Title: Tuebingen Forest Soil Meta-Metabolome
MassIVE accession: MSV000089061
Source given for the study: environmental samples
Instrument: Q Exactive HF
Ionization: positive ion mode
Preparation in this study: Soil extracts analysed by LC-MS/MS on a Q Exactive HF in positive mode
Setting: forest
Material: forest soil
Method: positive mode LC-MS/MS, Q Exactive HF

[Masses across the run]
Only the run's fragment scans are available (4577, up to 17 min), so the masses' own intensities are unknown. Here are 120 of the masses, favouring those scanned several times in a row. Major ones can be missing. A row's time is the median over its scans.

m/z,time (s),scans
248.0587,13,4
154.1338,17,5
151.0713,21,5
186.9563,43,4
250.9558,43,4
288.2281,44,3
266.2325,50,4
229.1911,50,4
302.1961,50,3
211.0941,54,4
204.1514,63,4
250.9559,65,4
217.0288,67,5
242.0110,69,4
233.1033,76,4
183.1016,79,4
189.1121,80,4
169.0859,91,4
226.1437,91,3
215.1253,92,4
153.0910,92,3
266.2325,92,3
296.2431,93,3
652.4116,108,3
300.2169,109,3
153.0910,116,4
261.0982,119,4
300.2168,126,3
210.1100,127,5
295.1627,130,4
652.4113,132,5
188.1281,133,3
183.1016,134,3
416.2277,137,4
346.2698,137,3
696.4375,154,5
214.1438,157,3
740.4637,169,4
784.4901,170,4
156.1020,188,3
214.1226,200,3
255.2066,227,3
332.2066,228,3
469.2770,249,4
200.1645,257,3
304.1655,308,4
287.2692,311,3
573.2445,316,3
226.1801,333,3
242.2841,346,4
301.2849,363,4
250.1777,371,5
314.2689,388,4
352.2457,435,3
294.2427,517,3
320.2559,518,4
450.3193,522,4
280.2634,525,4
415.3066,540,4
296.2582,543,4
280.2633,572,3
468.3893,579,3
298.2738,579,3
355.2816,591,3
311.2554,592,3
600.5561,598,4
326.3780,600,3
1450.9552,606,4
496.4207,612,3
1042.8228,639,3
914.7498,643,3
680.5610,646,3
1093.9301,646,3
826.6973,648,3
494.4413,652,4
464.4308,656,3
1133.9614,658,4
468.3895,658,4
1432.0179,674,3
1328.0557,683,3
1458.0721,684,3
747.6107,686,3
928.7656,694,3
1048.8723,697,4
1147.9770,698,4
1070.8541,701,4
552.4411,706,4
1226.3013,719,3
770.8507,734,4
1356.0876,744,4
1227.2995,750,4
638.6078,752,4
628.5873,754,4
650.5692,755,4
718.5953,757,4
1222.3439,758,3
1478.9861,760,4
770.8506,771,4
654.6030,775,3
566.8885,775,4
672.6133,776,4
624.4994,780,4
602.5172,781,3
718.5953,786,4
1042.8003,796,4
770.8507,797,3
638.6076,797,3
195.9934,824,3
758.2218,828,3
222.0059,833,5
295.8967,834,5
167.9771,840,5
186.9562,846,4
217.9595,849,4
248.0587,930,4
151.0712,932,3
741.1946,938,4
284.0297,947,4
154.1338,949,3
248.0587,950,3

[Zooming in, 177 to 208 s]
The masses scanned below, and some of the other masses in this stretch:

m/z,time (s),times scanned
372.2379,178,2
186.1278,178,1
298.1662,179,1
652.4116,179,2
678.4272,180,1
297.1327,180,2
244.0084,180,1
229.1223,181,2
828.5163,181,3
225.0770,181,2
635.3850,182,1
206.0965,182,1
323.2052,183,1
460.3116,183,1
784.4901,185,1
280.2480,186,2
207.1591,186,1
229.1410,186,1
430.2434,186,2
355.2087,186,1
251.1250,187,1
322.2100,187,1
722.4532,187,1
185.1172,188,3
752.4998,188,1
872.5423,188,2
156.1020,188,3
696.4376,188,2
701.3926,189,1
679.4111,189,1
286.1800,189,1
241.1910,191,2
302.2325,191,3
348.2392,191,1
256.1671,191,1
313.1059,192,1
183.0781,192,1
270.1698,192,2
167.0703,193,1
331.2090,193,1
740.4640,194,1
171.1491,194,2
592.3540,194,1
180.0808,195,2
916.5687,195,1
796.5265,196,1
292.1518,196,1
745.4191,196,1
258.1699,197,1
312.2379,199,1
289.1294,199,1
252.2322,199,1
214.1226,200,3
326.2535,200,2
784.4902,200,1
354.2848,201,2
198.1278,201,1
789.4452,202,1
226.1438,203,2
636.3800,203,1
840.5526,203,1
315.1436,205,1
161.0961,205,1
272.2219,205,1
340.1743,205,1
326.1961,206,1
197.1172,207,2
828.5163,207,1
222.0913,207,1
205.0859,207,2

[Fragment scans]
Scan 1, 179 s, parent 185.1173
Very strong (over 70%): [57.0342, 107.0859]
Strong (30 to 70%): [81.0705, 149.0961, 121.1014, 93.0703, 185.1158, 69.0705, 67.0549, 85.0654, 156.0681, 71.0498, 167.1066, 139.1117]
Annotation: Likely formula C10H16O3 ([M+H]+, ion C10H17O3+).
Assigned peaks: 57.0342 C3H5O+ (C7H12O2 lost); 67.0549 C5H7+ (C5H10O3 lost); 69.0705 C5H9+ (C5H8O3 lost); 71.0498 C4H7O+ (C6H10O2 lost); 81.0705 C6H9+ (C4H8O3 lost); 85.0654 C5H9O+ (C5H8O2 lost); 93.0703 C7H9+ (C3H8O3 lost); 107.0859 C8H11+ (C2H6O3 lost); 121.1014 C9H13+ (CH2O2 + H2O lost); 139.1117 C9H15O+ (CH2O2 lost); 149.0961 C10H13O+ (2 H2O lost); 167.1066 C10H15O2+ (H2O lost); 185.1158 precursor

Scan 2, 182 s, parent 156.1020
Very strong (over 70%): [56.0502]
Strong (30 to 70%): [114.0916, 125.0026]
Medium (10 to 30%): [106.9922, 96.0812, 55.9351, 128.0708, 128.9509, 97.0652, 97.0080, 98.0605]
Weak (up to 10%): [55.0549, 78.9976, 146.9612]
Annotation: Likely formula C8H13NO2 ([M+H]+, ion C8H14NO2+).
Assigned peaks: 55.0549 C4H7+ (C4H7NO2 lost); 56.0502 C3H6N+ (C5H8O2 lost); 96.0812 C6H10N+ (C2H4O2 lost); 97.0652 C6H9O+ (C2H5NO lost); 98.0605 C5H8NO+ (C3H6O lost); 114.0916 C6H12NO+ (C2H2O lost); 128.0708 C6H10NO2+ (C2H4 lost)

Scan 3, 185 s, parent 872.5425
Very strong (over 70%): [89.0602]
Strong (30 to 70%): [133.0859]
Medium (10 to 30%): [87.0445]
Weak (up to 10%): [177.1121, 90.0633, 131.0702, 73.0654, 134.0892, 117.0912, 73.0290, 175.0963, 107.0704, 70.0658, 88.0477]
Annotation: [M+NH4]+ of C38H78O20, probably OCCOCCOCCOCCOCCOCCOCCOCCOCCOCCOCCOCCOCCOCCOCCOCCOCCOCCOCCO. Class: Organooxygen compounds.
Ranked candidates for C38H78O20 [M+NH4]+: OCCOCCOCCOCCOCCOCCOCCOCCOCCOCCOCCOCCOCCOCCOCCOCCOCCOCCOCCO (0.73); none of these (0.27)
Assigned peaks: 87.0445 C4H7O2+; 89.0602 C4H9O2+ (*CCOCCO); 133.0859 C6H13O3+ (*CCOCCOCCO); 177.1121 C8H17O4+ (*CCOCCOCCOCCO)

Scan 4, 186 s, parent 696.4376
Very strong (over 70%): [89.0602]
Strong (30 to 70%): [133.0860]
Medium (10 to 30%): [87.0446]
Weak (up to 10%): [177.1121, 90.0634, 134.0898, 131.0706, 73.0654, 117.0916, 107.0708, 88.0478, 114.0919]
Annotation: [M+NH4]+ of C30H62O16, probably HO-PEG15-OH, OCCOCCOCCOCCOCCOCCOCCOCCOCCOCCOCCOCCOCCOCCOCCO. Class: Organooxygen compounds.
Ranked candidates for C30H62O16 [M+NH4]+: HO-PEG15-OH, OCCOCCOCCOCCOCCOCCOCCOCCOCCOCCOCCOCCOCCOCCOCCO (0.89); none of these (0.11)
Assigned peaks: 87.0446 C4H7O2+; 89.0602 C4H9O2+ (*CCOCCO); 133.0860 C6H13O3+ (*CCOCCOCCO); 177.1121 C8H17O4+ (*CCOCCOCCOCCO)

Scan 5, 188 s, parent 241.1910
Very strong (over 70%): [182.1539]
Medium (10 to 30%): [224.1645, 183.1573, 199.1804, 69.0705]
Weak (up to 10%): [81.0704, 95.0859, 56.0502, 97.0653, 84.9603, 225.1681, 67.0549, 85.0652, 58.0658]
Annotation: Best ion formula, uncertain: C13H25N2O2+.
Assigned peaks: 56.0502 C3H6N+ (C10H19NO2 lost); 69.0705 C5H9+ (C8H16N2O2 lost); 81.0704 C6H9+ (C7H16N2O2 lost); 95.0859 C7H11+ (C6H14N2O2 lost); 97.0653 C6H9O+ (C7H16N2O lost); 182.1539 C11H20NO+ (C2H5NO lost); 199.1804 C11H23N2O+ (C2H2O lost); 224.1645 C13H22NO2+ (NH3 lost)

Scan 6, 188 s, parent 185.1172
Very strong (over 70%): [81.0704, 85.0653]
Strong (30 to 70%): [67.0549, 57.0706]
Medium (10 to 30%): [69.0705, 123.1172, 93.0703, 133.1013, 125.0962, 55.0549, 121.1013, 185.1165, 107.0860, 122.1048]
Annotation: Ion formula C10H17O3+; adduct and structure open.
Assigned peaks: 55.0549 C4H7+ (C6H10O3 lost); 57.0706 C4H9+ (C6H8O3 lost); 67.0549 C5H7+ (C5H10O3 lost); 69.0705 C5H9+ (C5H8O3 lost); 81.0704 C6H9+ (C4H8O3 lost); 85.0653 C5H9O+ (C5H8O2 lost); 93.0703 C7H9+ (C3H8O3 lost); 107.0860 C8H11+ (C2H6O3 lost); 121.1013 C9H13+ (CH2O2 + H2O lost); 123.1172 C9H15+ (CH2O3 lost); 125.0962 C8H13O+ (C2H4O2 lost); 185.1165 precursor

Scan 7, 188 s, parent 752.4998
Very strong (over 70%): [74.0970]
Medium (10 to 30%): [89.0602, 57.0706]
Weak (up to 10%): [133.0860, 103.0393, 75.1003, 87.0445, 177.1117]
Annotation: By mass alone: 133.0860 C6H13O3+, 103.0393 C4H7O3+, 89.0602 C4H9O2+, 74.0970 C4H12N+. Tentative formulas, best first: C47H66N3O5+, score 0.17. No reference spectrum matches.

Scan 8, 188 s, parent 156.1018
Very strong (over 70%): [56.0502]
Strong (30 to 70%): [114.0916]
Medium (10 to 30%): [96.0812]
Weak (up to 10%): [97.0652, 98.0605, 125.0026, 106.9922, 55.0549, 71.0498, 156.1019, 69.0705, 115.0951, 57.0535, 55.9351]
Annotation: Likely formula C8H13NO2 ([M+H]+, ion C8H14NO2+).
Assigned peaks: 55.0549 C4H7+ (C4H7NO2 lost); 56.0502 C3H6N+ (C5H8O2 lost); 69.0705 C5H9+ (C3H5NO2 lost); 71.0498 C4H7O+ (C4H7NO lost); 96.0812 C6H10N+ (C2H4O2 lost); 97.0652 C6H9O+ (C2H5NO lost); 98.0605 C5H8NO+ (C3H6O lost); 114.0916 C6H12NO+ (C2H2O lost); 156.1019 precursor

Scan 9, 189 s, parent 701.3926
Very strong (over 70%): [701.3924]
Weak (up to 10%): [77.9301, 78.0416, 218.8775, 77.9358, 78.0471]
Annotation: Comes out with scan 4, and the two masses fit one molecule, C30H62O16, as [M+NH4]+ there and [M+Na]+ here. So this ion is probably C30H62NaO16+.

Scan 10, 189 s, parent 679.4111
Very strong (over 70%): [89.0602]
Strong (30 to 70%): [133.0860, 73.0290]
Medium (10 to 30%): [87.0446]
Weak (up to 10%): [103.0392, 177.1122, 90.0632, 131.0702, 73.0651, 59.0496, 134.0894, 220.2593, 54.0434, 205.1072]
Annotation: Appears at about the same time as scan 4, and together they fit one molecule, C30H62O16, as [M+NH4]+ there and [M+H]+ here. [M+H]+ of C30H62O16, probably HO-PEG15-OH, OCCOCCOCCOCCOCCOCCOCCOCCOCCOCCOCCOCCOCCOCCOCCO. Class: Organooxygen compounds.
Ranked candidates for C30H62O16 [M+H]+: HO-PEG15-OH, OCCOCCOCCOCCOCCOCCOCCOCCOCCOCCOCCOCCOCCOCCOCCO (0.84); none of these (0.16)
Assigned peaks: 73.0290 C3H5O2+; 87.0446 C4H7O2+; 89.0602 C4H9O2+ (*CCOCCO); 103.0392 C4H7O3+; 131.0702 C6H11O3+; 133.0860 C6H13O3+ (*CCOCCOCCO); 177.1122 C8H17O4+ (*CCOCCOCCOCCO)

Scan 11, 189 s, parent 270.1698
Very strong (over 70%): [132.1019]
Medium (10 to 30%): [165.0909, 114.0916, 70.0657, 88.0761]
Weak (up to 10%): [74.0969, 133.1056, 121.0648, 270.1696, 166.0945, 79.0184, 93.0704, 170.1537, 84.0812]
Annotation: Likely formula C14H23NO4 ([M+H]+, ion C14H24NO4+).
Assigned peaks: 70.0657 C4H8N+; 74.0969 C4H12N+ (C10H12O4 lost); 88.0761 C4H10NO+ (C10H14O3 lost); 114.0916 C6H12NO+ (C8H12O3 lost); 121.0648 C8H9O+ (C6H15NO3 lost); 132.1019 C6H14NO2+ (C8H10O2 lost); 165.0909 C10H13O2+ (C4H11NO2 lost); 270.1696 precursor

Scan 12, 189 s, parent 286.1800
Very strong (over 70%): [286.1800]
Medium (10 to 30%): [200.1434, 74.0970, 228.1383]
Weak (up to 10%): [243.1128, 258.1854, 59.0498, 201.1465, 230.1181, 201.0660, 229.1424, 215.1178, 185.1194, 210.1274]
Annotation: Likely formula C18H23NO2 ([M+H]+, ion C18H24NO2+).
Assigned peaks: 59.0498 C3H7O+; 74.0970 C4H12N+; 200.1434 C14H18N+ (C4H6O2 lost); 228.1383 C15H18NO+ (C3H6O lost); 230.1181 C14H16NO2+ (C4H8 lost); 258.1854 C17H24NO+ (CO lost); 286.1800 precursor

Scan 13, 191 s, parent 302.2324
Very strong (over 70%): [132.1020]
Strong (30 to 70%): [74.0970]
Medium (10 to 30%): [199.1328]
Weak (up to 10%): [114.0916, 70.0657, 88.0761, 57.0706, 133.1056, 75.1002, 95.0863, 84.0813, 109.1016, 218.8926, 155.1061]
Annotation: Ion formula C16H32NO4+; adduct and structure open.
Assigned peaks: 57.0706 C4H9+; 199.1328 C11H19O3+ (C5H13NO lost)

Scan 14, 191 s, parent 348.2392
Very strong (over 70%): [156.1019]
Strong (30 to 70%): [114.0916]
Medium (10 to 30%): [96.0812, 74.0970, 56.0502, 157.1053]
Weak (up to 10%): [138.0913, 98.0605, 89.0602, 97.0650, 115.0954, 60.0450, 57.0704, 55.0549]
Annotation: By mass alone: 138.0913 C8H12NO+, 114.0916 C6H12NO+, 98.0605 C5H8NO+, 96.0812 C6H10N+, 74.0970 C4H12N+. No formula scored well. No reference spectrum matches.

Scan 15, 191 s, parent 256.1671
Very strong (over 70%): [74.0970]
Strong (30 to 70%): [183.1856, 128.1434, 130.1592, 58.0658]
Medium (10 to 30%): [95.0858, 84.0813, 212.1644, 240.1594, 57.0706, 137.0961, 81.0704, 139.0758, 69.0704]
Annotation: By mass alone: 139.0758 C8H11O2+, 137.0961 C9H13O+, 130.1592 C8H20N+, 128.1434 C8H18N+, 95.0858 C7H11+, 84.0813 C5H10N+, 81.0704 C6H9+, 74.0970 C4H12N+, 69.0704 C5H9+. No formula scored well. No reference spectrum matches.

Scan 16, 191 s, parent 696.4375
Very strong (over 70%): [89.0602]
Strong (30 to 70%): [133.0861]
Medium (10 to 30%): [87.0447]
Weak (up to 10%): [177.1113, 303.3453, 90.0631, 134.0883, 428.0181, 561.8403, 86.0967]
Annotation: [M+NH4]+ of C30H62O16, probably HO-PEG15-OH, OCCOCCOCCOCCOCCOCCOCCOCCOCCOCCOCCOCCOCCOCCOCCO.
Ranked candidates for C30H62O16 [M+NH4]+: HO-PEG15-OH, OCCOCCOCCOCCOCCOCCOCCOCCOCCOCCOCCOCCOCCOCCOCCO (0.88); none of these (0.12)
Assigned peaks: 87.0447 C4H7O2+; 89.0602 C4H9O2+ (*CCOCCO); 133.0861 C6H13O3+ (*CCOCCOCCO)

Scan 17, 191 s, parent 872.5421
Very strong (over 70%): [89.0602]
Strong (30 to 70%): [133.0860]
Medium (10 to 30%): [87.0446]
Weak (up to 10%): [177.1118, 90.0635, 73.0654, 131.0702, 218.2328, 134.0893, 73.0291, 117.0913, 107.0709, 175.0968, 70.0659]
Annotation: [M+NH4]+ of C38H78O20, probably OCCOCCOCCOCCOCCOCCOCCOCCOCCOCCOCCOCCOCCOCCOCCOCCOCCOCCOCCO. Class: Organooxygen compounds.
Ranked candidates for C38H78O20 [M+NH4]+: OCCOCCOCCOCCOCCOCCOCCOCCOCCOCCOCCOCCOCCOCCOCCOCCOCCOCCOCCO (0.73); none of these (0.27)
Assigned peaks: 87.0446 C4H7O2+; 89.0602 C4H9O2+ (*CCOCCO); 133.0860 C6H13O3+ (*CCOCCOCCO); 177.1118 C8H17O4+ (*CCOCCOCCOCCO)

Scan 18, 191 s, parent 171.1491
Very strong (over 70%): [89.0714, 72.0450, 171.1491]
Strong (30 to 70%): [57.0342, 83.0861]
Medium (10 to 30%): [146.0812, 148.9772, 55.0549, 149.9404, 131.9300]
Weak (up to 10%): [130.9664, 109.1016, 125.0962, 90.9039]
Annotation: Likely formula C9H18N2O ([M+H]+, ion C9H19N2O+).
Assigned peaks: 55.0549 C4H7+ (C5H12N2O lost); 57.0342 C3H5O+ (C6H14N2 lost); 72.0450 C3H6NO+ (C6H13N lost); 83.0861 C6H11+ (C3H8N2O lost); 89.0714 C3H9N2O+ (C6H10 lost); 109.1016 C8H13+ (CH6N2O lost); 125.0962 C8H13O+ (CH6N2 lost); 171.1491 precursor

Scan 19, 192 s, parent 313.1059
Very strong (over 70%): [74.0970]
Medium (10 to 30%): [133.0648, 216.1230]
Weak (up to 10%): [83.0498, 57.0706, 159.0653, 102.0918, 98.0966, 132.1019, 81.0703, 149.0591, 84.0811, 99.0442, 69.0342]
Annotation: By mass alone: 133.0648 C9H9O+, 102.0918 C5H12NO+, 83.0498 C5H7O+, 74.0970 C4H12N+. Tentative formulas, best first: C10H21N2O7S+, score 0.08. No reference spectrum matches.

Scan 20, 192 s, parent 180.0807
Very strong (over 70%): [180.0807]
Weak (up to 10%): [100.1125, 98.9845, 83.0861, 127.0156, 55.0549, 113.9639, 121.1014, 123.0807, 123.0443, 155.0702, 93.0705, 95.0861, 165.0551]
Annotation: By mass alone: 100.1125 C6H14N+, 83.0861 C6H11+. No formula scored well. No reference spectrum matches.

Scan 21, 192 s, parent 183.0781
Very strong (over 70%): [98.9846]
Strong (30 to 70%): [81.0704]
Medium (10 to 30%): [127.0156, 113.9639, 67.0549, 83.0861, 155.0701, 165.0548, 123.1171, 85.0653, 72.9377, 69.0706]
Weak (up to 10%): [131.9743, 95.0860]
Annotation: Tentatively Triethyl phosphate, CCOP(=O)(OCC)OCC (C6H15O4P, [M+H]+).
Ranked candidates for C6H15O4P [M+H]+: Triethyl phosphate, CCOP(=O)(OCC)OCC (0.56); none of these (0.44)
Assigned peaks: 67.0549 C5H7+; 69.0706 C5H9+; 81.0704 C6H9+; 83.0861 C6H11+; 85.0653 C5H9O+; 98.9846 H4O4P+ (C6H12 lost); 127.0156 C2H8O4P+ (C4H8 lost)

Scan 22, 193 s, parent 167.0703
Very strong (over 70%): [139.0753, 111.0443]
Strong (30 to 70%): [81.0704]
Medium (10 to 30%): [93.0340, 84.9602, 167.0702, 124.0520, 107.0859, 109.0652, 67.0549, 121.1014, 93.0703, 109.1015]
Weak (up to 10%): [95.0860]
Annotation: Likely formula C9H10O3 ([M+H]+, ion C9H11O3+).
Ranked candidates for C9H10O3 [M+H]+: 3,4-Dimethoxybenzaldehyde, COc1ccc(C=O)cc1OC (0.45); 3-Ethoxy-4-hydroxybenzaldehyde, CCOc1cc(C=O)ccc1O (0.11); none of these (0.44)
Assigned peaks: 67.0549 C5H7+ (C4H4O3 lost); 81.0704 C6H9+ (C3H2O3 lost); 93.0340 C6H5O+ (C3H6O2 lost); 93.0703 C7H9+ (C2H2O3 lost); 95.0860 C7H11+ (C2O3 lost); 109.0652 C7H9O+ (C2H2O2 lost); 111.0443 C6H7O2+ (C3H4O lost); 124.0520 C7H8O2+•; 139.0753 C8H11O2+ (CO lost); 167.0702 precursor

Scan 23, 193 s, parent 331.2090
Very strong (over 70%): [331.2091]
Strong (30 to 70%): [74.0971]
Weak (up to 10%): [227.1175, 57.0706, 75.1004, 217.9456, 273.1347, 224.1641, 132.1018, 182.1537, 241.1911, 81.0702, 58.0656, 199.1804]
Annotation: Ion formula C15H32NaO6+; adduct and structure open. Another ion of the same compound would help confirm this.

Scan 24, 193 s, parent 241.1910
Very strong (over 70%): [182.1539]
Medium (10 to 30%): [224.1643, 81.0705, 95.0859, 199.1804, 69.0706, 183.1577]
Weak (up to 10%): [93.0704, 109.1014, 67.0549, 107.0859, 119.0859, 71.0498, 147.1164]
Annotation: Best ion formula, uncertain: C13H25N2O2+.
Assigned peaks: 67.0549 C5H7+ (C8H18N2O2 lost); 69.0706 C5H9+ (C8H16N2O2 lost); 71.0498 C4H7O+ (C9H18N2O lost); 81.0705 C6H9+ (C7H16N2O2 lost); 93.0704 C7H9+ (C6H16N2O2 lost); 95.0859 C7H11+ (C6H14N2O2 lost); 107.0859 C8H11+ (C5H14N2O2 lost); 109.1014 C8H13+ (C5H12N2O2 lost); 119.0859 C9H11+; 147.1164 C11H15+; 182.1539 C11H20NO+ (C2H5NO lost); 199.1804 C11H23N2O+ (C2H2O lost); 224.1643 C13H22NO2+ (NH3 lost)

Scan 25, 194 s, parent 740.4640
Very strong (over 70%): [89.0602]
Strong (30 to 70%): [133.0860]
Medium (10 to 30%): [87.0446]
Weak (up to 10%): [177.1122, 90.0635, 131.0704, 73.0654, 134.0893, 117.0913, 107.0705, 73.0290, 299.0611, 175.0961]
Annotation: [M+NH4]+ of C32H66O17, probably HO-PEG16-OH, OCCOCCOCCOCCOCCOCCOCCOCCOCCOCCOCCOCCOCCOCCOCCOCCO.
Ranked candidates for C32H66O17 [M+NH4]+: HO-PEG16-OH, OCCOCCOCCOCCOCCOCCOCCOCCOCCOCCOCCOCCOCCOCCOCCOCCO (0.84); none of these (0.16)
Assigned peaks: 87.0446 C4H7O2+; 89.0602 C4H9O2+ (*CCOCCO); 133.0860 C6H13O3+ (*CCOCCOCCO); 177.1122 C8H17O4+ (*CCOCCOCCOCCO)

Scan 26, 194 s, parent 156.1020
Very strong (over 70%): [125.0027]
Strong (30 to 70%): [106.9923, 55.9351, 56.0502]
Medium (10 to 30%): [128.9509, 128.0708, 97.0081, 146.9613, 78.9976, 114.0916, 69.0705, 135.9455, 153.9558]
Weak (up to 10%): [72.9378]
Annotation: Likely formula C8H13NO2 ([M+H]+, ion C8H14NO2+). Some main peaks are unassigned, so the spectrum may be mixed.

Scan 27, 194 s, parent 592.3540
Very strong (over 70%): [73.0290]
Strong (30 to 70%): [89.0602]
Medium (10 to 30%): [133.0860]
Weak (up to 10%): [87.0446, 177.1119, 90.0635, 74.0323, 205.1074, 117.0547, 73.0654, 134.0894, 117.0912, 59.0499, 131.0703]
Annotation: Likely formula C25H50O14 ([M+NH4]+, ion C25H54NO14+). Class: Carboxylic acids and derivatives.
Ranked candidates for C25H50O14 [M+NH4]+: O=COCCOCCOCCOCCOCCOCCOCCOCCOCCOCCOCCOCCO (in silico) (0.19); COC(=O)COCCOCCOCCOCCOCCOCCOCCOCCOCCOCCOCCO (0.05); O=C(O)CCOCCOCCOCCOCCOCCOCCOCCOCCOCCOCCOCCO (0.04); none of these (0.72)
Assigned peaks: 73.0290 C3H5O2+; 87.0446 C4H7O2+; 89.0602 C4H9O2+; 133.0860 C6H13O3+; 177.1119 C8H17O4+

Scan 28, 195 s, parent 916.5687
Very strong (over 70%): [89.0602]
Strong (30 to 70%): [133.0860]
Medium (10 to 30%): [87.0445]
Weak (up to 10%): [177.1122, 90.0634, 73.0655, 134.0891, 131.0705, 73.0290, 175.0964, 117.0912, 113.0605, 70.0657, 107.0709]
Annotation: [M+NH4]+ of C40H82O21, probably OCCOCCOCCOCCOCCOCCOCCOCCOCCOCCOCCOCCOCCOCCOCCOCCOCCOCCOCCOCCO. Class: Organooxygen compounds.
Ranked candidates for C40H82O21 [M+NH4]+: OCCOCCOCCOCCOCCOCCOCCOCCOCCOCCOCCOCCOCCOCCOCCOCCOCCOCCOCCOCCO (0.77); none of these (0.23)
Assigned peaks: 87.0445 C4H7O2+; 89.0602 C4H9O2+ (*CCOCCO); 133.0860 C6H13O3+ (*CCOCCOCCO); 177.1122 C8H17O4+ (*CCOCCOCCOCCO)

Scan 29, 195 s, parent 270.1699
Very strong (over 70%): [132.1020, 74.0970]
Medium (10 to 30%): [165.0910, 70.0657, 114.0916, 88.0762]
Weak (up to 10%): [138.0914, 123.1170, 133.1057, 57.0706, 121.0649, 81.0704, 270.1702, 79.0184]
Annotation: Likely formula C14H23NO4 ([M+H]+, ion C14H24NO4+).
Assigned peaks: 57.0706 C4H9+; 70.0657 C4H8N+; 74.0970 C4H12N+ (C10H12O4 lost); 79.0184 C5H3O+ (C9H21NO3 lost); 81.0704 C6H9+ (C8H15NO4 lost); 88.0762 C4H10NO+ (C10H14O3 lost); 114.0916 C6H12NO+ (C8H12O3 lost); 121.0649 C8H9O+ (C6H15NO3 lost); 123.1170 C9H15+ (C5H9NO4 lost); 132.1020 C6H14NO2+ (C8H10O2 lost); 138.0914 C8H12NO+ (C6H12O3 lost); 165.0910 C10H13O2+ (C4H11NO2 lost); 270.1702 precursor

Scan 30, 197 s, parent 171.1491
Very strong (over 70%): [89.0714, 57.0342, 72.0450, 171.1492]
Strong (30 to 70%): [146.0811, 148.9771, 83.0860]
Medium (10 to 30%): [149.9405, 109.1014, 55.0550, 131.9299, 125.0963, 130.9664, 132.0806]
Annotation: Likely formula C9H18N2O ([M+H]+, ion C9H19N2O+).
Assigned peaks: 55.0550 C4H7+ (C5H12N2O lost); 57.0342 C3H5O+ (C6H14N2 lost); 72.0450 C3H6NO+ (C6H13N lost); 83.0860 C6H11+ (C3H8N2O lost); 89.0714 C3H9N2O+ (C6H10 lost); 109.1014 C8H13+ (CH6N2O lost); 125.0963 C8H13O+ (CH6N2 lost); 171.1492 precursor

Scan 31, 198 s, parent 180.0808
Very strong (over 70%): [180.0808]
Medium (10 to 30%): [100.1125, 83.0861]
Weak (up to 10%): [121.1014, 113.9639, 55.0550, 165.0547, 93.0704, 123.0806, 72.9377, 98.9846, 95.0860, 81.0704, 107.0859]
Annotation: By mass alone: 100.1125 C6H14N+, 83.0861 C6H11+. No formula scored well. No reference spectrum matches.

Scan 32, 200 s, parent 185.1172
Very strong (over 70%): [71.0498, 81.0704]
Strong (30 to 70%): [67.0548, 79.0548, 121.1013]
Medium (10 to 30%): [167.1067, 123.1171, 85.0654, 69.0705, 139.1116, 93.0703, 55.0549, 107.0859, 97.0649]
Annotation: Ion formula C10H17O3+; adduct and structure open.
Assigned peaks: 55.0549 C4H7+ (C6H10O3 lost); 67.0548 C5H7+ (C5H10O3 lost); 69.0705 C5H9+ (C5H8O3 lost); 71.0498 C4H7O+ (C6H10O2 lost); 79.0548 C6H7+ (C4H10O3 lost); 81.0704 C6H9+ (C4H8O3 lost); 85.0654 C5H9O+ (C5H8O2 lost); 93.0703 C7H9+ (C3H8O3 lost); 97.0649 C6H9O+ (C4H8O2 lost); 107.0859 C8H11+ (C2H6O3 lost); 121.1013 C9H13+ (CH2O2 + H2O lost); 123.1171 C9H15+ (CH2O3 lost); 139.1116 C9H15O+ (CH2O2 lost); 167.1067 C10H15O2+ (H2O lost)

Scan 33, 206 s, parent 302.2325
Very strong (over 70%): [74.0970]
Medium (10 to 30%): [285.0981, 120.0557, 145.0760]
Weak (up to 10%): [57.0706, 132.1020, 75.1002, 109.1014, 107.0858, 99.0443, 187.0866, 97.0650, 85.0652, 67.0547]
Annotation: Best ion formula, uncertain: C16H32NO4+.
Assigned peaks: 57.0706 C4H9+; 74.0970 C4H12N+; 132.1020 C6H14NO2+ (C10H18O2 lost)

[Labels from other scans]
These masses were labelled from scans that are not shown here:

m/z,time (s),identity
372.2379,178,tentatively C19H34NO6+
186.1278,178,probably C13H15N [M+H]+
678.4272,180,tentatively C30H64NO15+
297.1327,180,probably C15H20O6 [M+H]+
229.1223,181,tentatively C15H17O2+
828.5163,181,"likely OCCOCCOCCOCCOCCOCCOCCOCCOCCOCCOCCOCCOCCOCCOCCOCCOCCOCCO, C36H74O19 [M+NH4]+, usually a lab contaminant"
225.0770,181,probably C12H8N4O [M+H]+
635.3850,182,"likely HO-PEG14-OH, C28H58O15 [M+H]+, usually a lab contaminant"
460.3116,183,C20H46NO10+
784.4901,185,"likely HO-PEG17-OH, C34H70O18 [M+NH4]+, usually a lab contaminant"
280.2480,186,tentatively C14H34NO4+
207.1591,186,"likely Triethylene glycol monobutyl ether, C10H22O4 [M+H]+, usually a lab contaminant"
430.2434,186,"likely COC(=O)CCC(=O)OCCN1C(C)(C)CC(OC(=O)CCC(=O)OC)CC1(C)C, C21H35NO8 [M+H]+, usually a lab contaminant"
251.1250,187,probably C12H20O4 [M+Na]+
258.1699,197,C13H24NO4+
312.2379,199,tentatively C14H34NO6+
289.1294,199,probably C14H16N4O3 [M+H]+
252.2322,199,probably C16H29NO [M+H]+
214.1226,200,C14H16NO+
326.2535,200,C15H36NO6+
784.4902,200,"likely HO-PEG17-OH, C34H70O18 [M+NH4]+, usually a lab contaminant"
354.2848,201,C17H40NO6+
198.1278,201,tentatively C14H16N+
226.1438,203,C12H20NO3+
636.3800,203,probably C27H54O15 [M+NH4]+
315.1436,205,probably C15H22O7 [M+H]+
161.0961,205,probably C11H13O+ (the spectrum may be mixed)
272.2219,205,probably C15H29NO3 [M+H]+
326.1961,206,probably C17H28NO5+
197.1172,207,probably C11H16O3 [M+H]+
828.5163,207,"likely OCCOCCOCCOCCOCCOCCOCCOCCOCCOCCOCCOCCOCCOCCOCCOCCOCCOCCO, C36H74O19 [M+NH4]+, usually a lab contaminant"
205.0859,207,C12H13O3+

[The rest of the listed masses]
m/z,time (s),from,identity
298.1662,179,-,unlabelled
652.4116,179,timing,"probably [M+NH4]+ of the molecule that gives 635.3850 (likely HO-PEG14-OH), usually a lab contaminant"
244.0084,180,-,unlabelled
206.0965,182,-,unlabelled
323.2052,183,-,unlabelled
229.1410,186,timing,"probably [M+Na]+ of the molecule that gives 207.1591 (likely Triethylene glycol monobutyl ether), usually a lab contaminant"
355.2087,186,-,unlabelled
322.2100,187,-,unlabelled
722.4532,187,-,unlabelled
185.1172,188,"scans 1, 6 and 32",probably C10H16O3 [M+H]+
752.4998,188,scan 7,unlabelled
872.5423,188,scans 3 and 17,"likely OCCOCCOCCOCCOCCOCCOCCOCCOCCOCCOCCOCCOCCOCCOCCOCCOCCOCCOCCO, C38H78O20 [M+NH4]+, usually a lab contaminant"
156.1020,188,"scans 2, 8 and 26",probably C8H13NO2 [M+H]+
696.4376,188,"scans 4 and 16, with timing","probably [M+NH4]+ of the molecule that gives 679.4111 (likely HO-PEG15-OH), usually a lab contaminant"
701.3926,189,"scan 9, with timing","probably [M+Na]+ of the molecule that gives 679.4111 (likely HO-PEG15-OH), usually a lab contaminant"
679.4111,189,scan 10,"likely HO-PEG15-OH, C30H62O16 [M+H]+, usually a lab contaminant"
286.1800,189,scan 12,probably C18H23NO2 [M+H]+
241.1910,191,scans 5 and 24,tentatively C13H25N2O2+
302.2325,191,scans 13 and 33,C16H32NO4+
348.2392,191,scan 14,unlabelled
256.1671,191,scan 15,unlabelled
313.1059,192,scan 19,unlabelled
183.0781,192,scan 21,"tentatively Triethyl phosphate, C6H15O4P [M+H]+, usually a lab contaminant"
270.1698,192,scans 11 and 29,probably C14H23NO4 [M+H]+
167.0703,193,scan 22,probably C9H10O3 [M+H]+
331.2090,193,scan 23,probably C15H32NaO6+
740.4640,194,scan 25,"likely HO-PEG16-OH, C32H66O17 [M+NH4]+, usually a lab contaminant"
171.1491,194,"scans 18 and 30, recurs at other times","probably C9H18N2O [M+H]+ (perhaps background, or a peak's tail)"
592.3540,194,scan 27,probably C25H50O14 [M+NH4]+
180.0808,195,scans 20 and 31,unlabelled
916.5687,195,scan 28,"likely OCCOCCOCCOCCOCCOCCOCCOCCOCCOCCOCCOCCOCCOCCOCCOCCOCCOCCOCCOCCO, C40H82O21 [M+NH4]+, usually a lab contaminant"
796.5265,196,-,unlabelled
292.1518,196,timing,probably [M+Na]+ of the molecule that gives 270.1698 (C14H23NO4)
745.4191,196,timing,"probably [M+Na]+ of the molecule that gives 740.4640 (likely HO-PEG16-OH), usually a lab contaminant"
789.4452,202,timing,"probably [M+Na]+ of the molecule that gives 784.4902 (likely HO-PEG17-OH), usually a lab contaminant"
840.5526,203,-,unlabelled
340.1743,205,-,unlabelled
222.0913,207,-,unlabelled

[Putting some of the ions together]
- At 182 s, 2 masses probably come from one molecule, likely HO-PEG14-OH (C28H58O15), usually a lab contaminant: 635.3850 [M+H]+ and 652.4116 [M+NH4]+.
- At 186 s, 2 masses probably come from one molecule, likely Triethylene glycol monobutyl ether (C10H22O4), usually a lab contaminant: 207.1591 [M+H]+ and 229.1410 [M+Na]+.
- At 189 s, 3 masses probably come from one molecule, likely HO-PEG15-OH (C30H62O16), usually a lab contaminant: 679.4111 [M+H]+, 701.3926 [M+Na]+ and 696.4376 [M+NH4]+.
- At 192 s, 2 masses probably come from one molecule, C14H23NO4: 270.1698 [M+H]+ and 292.1518 [M+Na]+.
- At 194 s, 2 masses probably come from one molecule, likely HO-PEG16-OH (C32H66O17), usually a lab contaminant: 740.4640 [M+NH4]+ and 745.4191 [M+Na]+.
- At 200 s, 2 masses probably come from one molecule, likely HO-PEG17-OH (C34H70O18), usually a lab contaminant: 784.4902 [M+NH4]+ and 789.4452 [M+Na]+.